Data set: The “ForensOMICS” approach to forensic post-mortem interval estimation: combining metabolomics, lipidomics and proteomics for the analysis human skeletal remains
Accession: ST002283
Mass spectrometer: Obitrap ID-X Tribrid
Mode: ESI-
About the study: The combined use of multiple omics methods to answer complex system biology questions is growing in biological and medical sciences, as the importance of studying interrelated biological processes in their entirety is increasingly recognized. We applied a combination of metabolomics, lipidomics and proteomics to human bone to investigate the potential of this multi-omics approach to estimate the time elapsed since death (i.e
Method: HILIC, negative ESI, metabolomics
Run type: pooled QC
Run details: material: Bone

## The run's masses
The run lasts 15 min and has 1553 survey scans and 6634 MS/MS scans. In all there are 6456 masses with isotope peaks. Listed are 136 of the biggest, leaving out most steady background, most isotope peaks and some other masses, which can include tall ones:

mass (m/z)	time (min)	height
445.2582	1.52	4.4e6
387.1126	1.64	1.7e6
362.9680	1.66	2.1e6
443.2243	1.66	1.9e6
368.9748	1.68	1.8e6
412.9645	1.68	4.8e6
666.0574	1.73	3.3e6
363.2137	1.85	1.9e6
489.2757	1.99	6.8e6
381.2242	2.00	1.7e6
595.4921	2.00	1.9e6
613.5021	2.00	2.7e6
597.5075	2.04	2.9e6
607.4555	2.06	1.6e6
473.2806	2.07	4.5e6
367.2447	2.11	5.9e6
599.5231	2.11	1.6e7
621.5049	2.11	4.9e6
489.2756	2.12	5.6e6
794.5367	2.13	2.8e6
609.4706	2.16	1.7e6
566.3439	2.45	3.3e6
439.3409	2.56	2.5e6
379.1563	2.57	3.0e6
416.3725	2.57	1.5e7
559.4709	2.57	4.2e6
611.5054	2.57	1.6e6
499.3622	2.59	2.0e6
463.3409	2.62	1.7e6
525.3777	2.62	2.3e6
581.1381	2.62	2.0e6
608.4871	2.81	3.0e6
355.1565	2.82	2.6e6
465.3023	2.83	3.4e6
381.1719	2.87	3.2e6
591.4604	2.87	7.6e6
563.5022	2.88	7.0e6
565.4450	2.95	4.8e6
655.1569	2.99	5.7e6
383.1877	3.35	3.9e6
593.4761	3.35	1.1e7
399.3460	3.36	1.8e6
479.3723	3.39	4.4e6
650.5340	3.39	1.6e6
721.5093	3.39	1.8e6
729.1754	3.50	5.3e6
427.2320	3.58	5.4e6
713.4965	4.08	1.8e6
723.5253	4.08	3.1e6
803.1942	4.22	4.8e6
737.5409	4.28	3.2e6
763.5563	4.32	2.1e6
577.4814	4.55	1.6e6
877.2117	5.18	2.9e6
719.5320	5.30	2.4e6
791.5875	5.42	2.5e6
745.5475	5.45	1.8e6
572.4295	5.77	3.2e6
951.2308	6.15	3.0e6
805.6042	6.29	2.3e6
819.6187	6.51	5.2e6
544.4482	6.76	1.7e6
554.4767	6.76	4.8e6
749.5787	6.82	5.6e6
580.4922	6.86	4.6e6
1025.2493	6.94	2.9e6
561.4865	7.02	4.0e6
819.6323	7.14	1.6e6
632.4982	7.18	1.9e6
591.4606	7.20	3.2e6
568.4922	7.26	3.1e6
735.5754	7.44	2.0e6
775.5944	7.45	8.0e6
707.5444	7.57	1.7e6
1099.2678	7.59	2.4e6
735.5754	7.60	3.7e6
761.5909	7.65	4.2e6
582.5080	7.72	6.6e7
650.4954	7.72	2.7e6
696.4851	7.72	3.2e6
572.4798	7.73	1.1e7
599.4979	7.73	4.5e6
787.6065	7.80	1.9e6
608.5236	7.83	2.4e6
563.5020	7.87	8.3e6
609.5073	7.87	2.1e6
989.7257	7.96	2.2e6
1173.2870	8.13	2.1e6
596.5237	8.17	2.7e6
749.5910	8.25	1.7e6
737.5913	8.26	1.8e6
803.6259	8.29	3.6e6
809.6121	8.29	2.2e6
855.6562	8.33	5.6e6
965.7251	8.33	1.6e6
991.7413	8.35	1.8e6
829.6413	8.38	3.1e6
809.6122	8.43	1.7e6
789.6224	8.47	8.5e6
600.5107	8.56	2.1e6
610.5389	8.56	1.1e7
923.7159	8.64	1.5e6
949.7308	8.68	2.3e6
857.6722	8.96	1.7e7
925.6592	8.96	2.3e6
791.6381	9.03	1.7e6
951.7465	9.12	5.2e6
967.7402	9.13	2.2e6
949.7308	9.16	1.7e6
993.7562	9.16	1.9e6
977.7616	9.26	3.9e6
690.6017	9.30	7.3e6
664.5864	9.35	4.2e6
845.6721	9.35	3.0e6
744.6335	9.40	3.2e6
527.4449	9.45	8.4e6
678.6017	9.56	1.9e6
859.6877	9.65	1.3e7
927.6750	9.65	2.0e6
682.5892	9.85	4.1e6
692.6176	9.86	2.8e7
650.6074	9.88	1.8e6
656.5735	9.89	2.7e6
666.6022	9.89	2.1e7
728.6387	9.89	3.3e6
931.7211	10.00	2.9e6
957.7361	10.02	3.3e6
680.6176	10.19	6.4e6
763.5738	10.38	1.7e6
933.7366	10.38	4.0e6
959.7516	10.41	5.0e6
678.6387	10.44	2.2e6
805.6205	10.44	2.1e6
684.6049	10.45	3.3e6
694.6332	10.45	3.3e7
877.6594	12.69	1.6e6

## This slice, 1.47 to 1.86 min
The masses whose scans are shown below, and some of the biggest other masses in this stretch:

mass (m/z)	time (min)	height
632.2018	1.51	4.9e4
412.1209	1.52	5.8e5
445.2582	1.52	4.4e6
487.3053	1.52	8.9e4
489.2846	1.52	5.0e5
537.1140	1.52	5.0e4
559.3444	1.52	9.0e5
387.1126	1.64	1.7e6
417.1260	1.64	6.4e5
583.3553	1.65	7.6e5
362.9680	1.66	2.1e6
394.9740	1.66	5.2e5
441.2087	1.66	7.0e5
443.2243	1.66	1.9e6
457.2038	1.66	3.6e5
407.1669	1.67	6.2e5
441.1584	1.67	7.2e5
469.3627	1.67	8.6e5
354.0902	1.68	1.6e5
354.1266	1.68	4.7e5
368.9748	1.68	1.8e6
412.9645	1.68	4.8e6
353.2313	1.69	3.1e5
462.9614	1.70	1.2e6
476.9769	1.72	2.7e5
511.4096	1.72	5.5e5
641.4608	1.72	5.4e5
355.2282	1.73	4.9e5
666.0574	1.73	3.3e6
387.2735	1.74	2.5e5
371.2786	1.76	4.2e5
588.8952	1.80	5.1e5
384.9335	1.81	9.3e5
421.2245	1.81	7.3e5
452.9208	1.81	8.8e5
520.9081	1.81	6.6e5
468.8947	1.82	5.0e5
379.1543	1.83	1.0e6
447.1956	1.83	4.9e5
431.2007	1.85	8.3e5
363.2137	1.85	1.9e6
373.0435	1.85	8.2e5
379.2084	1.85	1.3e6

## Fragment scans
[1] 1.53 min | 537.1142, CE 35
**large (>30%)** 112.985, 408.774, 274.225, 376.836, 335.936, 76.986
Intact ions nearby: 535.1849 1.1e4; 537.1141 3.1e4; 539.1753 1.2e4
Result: Likely inorganic or metal-containing ion. (p = 0.65)

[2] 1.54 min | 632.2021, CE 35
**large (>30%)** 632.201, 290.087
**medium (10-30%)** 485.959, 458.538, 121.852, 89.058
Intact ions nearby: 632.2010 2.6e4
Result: [M-H]- of C23H39NO19; a weak lead is Glycan 3'-Sialyllactose, CC(=O)NC1C(O)CC(OC2C(O)C(CO)OC(OC3C(CO)OC(O)C(O)C3O)C2O)(C(=O)O)OC1C(O)C(O)CO or something close to it.

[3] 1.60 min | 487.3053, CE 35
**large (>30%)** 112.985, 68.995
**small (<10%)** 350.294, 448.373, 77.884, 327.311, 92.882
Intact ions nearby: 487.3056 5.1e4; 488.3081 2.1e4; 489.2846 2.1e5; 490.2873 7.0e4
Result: Tentative composition C27H44NaO6-. Another ion of the same compound would help confirm this. (p = 0.72).
Fragment ions: 68.995: CH2NaO2- | 112.985: C2H2NaO4-

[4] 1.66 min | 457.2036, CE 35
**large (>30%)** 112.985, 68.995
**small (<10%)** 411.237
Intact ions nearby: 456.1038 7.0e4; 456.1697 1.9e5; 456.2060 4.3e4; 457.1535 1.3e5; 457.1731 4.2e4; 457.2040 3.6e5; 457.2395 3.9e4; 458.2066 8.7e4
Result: Tentative composition C20H38ClO7S-. Another ion of the same compound would help confirm this. Some main peaks are unassigned, so the spectrum may be mixed.

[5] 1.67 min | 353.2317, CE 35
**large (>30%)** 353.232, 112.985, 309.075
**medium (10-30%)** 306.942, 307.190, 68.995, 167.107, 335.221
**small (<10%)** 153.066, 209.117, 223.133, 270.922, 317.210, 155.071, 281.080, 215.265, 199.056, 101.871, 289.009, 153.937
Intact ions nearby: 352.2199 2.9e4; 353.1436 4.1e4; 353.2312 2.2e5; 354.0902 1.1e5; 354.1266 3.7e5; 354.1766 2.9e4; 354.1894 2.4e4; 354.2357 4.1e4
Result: The ion is C20H33O5-. A better scan would help confirm this.

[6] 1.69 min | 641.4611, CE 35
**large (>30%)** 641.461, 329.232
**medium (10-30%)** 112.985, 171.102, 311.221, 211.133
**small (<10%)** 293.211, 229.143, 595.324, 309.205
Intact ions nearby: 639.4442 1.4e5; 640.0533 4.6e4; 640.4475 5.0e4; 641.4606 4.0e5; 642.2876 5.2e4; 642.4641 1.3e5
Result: Tentative composition C36H65O9-. (p = 0.54).
Fragment ions: 171.102: C9H15O3- | 211.133: C12H19O3- | 229.143: C12H21O4- | 293.211: C18H29O3- | 309.205: C18H29O4- | 311.221: C18H31O4- | 329.232: C18H33O5- | 641.461: precursor

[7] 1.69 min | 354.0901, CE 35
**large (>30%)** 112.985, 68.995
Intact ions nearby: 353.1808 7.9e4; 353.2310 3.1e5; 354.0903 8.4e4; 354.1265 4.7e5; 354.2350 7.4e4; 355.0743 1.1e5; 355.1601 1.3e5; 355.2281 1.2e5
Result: Tentative composition C20H17ClNO3-. Another ion of the same compound would help confirm this. Some main peaks are unassigned, so the spectrum may be mixed. The spectrum may be mixed.

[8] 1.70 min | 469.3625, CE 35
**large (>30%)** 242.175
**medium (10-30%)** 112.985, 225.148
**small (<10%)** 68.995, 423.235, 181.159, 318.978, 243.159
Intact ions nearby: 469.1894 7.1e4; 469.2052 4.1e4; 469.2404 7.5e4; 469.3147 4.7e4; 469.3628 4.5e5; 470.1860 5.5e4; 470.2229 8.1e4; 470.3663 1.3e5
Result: Tentative formulas, best first: C26H49N2O5-, score 0.63. Top candidate: [M-H]- of C26H50N2O5. If C26H49N2O5-: peaks explained: 243.159 C13H23O4-, 242.175 C13H24NO3-, 225.148 C13H21O3-, 181.159 C12H21O-.

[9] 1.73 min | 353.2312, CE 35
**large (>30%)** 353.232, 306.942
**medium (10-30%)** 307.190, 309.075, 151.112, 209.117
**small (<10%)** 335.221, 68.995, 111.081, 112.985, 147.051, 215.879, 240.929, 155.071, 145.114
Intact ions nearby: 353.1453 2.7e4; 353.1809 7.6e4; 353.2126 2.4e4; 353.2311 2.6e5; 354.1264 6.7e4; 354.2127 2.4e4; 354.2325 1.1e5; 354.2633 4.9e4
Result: Tentative composition C20H33O5-. A better scan would help confirm this.

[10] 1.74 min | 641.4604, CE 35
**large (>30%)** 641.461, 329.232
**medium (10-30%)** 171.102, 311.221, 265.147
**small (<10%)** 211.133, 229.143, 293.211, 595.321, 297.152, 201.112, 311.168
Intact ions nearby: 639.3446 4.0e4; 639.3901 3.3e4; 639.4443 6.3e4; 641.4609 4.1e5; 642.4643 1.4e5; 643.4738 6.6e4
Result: Tentative composition C36H65O9-. (p = 0.54).
Fragment ions: 171.102: C9H15O3- | 201.112: C10H17O4- | 211.133: C12H19O3- | 229.143: C12H21O4- | 293.211: C18H29O3- | 297.152: C12H25O8- | 311.168: C13H27O8- | 311.221: C18H31O4- | 329.232: C18H33O5- | 641.461: precursor

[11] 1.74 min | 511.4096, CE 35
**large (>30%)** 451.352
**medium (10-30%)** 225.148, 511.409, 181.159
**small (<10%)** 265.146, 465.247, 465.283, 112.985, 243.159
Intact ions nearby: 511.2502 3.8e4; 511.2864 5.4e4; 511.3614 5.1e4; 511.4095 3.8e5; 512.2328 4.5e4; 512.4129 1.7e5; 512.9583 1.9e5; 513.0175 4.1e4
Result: Tentative formulas, best first: C29H55N2O5-, score 0.47.

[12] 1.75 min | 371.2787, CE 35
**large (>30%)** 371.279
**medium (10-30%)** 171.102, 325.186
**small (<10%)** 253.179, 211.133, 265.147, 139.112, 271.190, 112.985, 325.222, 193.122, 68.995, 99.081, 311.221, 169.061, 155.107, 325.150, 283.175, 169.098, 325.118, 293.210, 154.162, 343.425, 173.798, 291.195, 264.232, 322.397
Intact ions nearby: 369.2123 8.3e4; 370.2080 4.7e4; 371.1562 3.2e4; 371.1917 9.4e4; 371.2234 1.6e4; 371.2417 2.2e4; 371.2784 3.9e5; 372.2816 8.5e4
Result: Likely formula C21H40O5 ([M-H]-, ion C21H39O5-). (p = 0.76).
Fragment ions: 99.081: C6H11O- | 139.112: C9H15O- | 155.107: C9H15O2- | 171.102: C9H15O3- | 193.122: C12H17O2- | 211.133: C12H19O3- | 253.179: C15H25O3- | 271.190: C15H27O4- | 291.195: C18H27O3- | 293.210: C18H29O3- | 311.221: C18H31O4- loss of C3H8O | 371.279: precursor

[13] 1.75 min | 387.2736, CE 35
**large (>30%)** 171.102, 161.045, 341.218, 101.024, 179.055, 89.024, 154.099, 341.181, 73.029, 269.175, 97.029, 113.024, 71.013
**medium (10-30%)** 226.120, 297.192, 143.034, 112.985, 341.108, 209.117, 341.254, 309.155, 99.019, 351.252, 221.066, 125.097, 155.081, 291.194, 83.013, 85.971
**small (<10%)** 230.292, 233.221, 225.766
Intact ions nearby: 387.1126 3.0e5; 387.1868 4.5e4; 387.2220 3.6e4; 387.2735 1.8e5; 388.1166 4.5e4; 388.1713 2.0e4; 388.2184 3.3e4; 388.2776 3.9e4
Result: Tentative composition C21H39O6-. (p = 0.56) The spectrum may be mixed.
Fragment ions: 71.013: C3H3O2- | 73.029: C3H5O2- | 83.013: C4H3O2- | 89.024: C3H5O3- | 97.029: C5H5O2- | 101.024: C4H5O3- | 113.024: C5H5O3- | 125.097: C8H13O- | 143.034: C6H7O4- | 161.045: C6H9O5- | 171.102: C9H15O3- | 179.055: C6H11O6- | 209.117: C12H17O3- | 269.175: C15H25O4- | 291.194: C18H27O3- | 351.252: C21H35O4- loss of 2 H2O

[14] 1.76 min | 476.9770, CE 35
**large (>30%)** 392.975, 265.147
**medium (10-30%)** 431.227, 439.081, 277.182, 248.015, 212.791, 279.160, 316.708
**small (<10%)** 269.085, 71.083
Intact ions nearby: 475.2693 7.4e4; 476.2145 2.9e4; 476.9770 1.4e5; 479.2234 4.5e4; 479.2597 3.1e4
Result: Likely inorganic or metal-containing ion. A better scan would help confirm this. (p = 0.77)

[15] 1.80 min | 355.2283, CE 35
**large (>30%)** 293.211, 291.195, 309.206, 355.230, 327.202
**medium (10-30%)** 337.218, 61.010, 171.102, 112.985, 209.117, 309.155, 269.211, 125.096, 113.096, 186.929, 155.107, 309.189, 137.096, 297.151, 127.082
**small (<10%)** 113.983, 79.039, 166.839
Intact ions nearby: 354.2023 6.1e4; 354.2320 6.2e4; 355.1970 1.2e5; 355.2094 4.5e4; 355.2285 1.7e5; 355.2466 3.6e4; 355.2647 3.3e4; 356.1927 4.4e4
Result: Tentative composition C20H33O5-. The selected precursor is its M+2 isotope peak. (p = 0.55) The spectrum may be mixed.

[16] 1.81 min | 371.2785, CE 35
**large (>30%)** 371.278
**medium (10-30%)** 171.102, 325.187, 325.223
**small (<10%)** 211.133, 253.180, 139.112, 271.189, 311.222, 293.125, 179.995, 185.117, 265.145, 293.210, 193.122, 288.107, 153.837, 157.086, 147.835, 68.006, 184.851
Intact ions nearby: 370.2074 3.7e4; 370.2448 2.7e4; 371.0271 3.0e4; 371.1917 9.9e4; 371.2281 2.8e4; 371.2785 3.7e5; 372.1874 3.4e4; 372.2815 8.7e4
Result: Likely formula C21H40O5 ([M-H]-, ion C21H39O5-). A better scan would help confirm this. (p = 0.72).
Fragment ions: 139.112: C9H15O- | 157.086: C8H13O3- | 171.102: C9H15O3- | 185.117: C10H17O3- | 193.122: C12H17O2- | 211.133: C12H19O3- | 253.180: C15H25O3- | 271.189: C15H27O4- | 293.210: C18H29O3- | 311.222: C18H31O4- loss of C3H8O | 371.278: precursor

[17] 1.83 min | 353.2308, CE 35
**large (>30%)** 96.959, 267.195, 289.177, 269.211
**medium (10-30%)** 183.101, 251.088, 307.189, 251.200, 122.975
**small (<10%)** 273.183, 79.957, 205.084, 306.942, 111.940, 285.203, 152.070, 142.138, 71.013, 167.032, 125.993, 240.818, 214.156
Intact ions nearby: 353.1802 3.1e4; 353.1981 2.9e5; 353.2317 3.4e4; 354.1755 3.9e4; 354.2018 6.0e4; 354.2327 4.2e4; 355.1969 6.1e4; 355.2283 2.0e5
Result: No annotation. The spectrum may be mixed.

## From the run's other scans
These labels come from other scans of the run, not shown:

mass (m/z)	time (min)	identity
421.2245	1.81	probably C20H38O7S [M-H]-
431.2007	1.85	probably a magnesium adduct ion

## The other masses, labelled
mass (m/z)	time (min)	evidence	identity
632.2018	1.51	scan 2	tentatively Glycan 3'-Sialyllactose or an isomer, C23H39NO19 [M-H]-
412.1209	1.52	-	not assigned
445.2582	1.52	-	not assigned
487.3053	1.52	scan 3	tentatively C27H44NaO6-
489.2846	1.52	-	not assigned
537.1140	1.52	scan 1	probably an inorganic or metal-containing ion
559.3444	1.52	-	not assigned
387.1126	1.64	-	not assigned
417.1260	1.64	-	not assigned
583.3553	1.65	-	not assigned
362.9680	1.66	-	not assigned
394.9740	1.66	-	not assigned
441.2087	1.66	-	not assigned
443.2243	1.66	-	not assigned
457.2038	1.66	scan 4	tentatively C20H38ClO7S- (the spectrum may be mixed)
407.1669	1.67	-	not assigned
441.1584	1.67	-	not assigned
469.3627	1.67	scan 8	not assigned
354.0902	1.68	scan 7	tentatively C20H17ClNO3- (the spectrum may be mixed)
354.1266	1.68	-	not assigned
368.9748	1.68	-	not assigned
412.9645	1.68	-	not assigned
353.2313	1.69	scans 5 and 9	probably C20H33O5-
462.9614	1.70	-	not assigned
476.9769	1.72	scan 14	probably an inorganic or metal-containing ion
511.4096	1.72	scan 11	not assigned
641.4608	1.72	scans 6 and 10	tentatively C36H65O9-
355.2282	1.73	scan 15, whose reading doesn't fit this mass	not assigned
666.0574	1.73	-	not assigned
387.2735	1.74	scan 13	tentatively C21H39O6- (the spectrum may be mixed)
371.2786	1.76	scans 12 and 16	probably C21H40O5 [M-H]-
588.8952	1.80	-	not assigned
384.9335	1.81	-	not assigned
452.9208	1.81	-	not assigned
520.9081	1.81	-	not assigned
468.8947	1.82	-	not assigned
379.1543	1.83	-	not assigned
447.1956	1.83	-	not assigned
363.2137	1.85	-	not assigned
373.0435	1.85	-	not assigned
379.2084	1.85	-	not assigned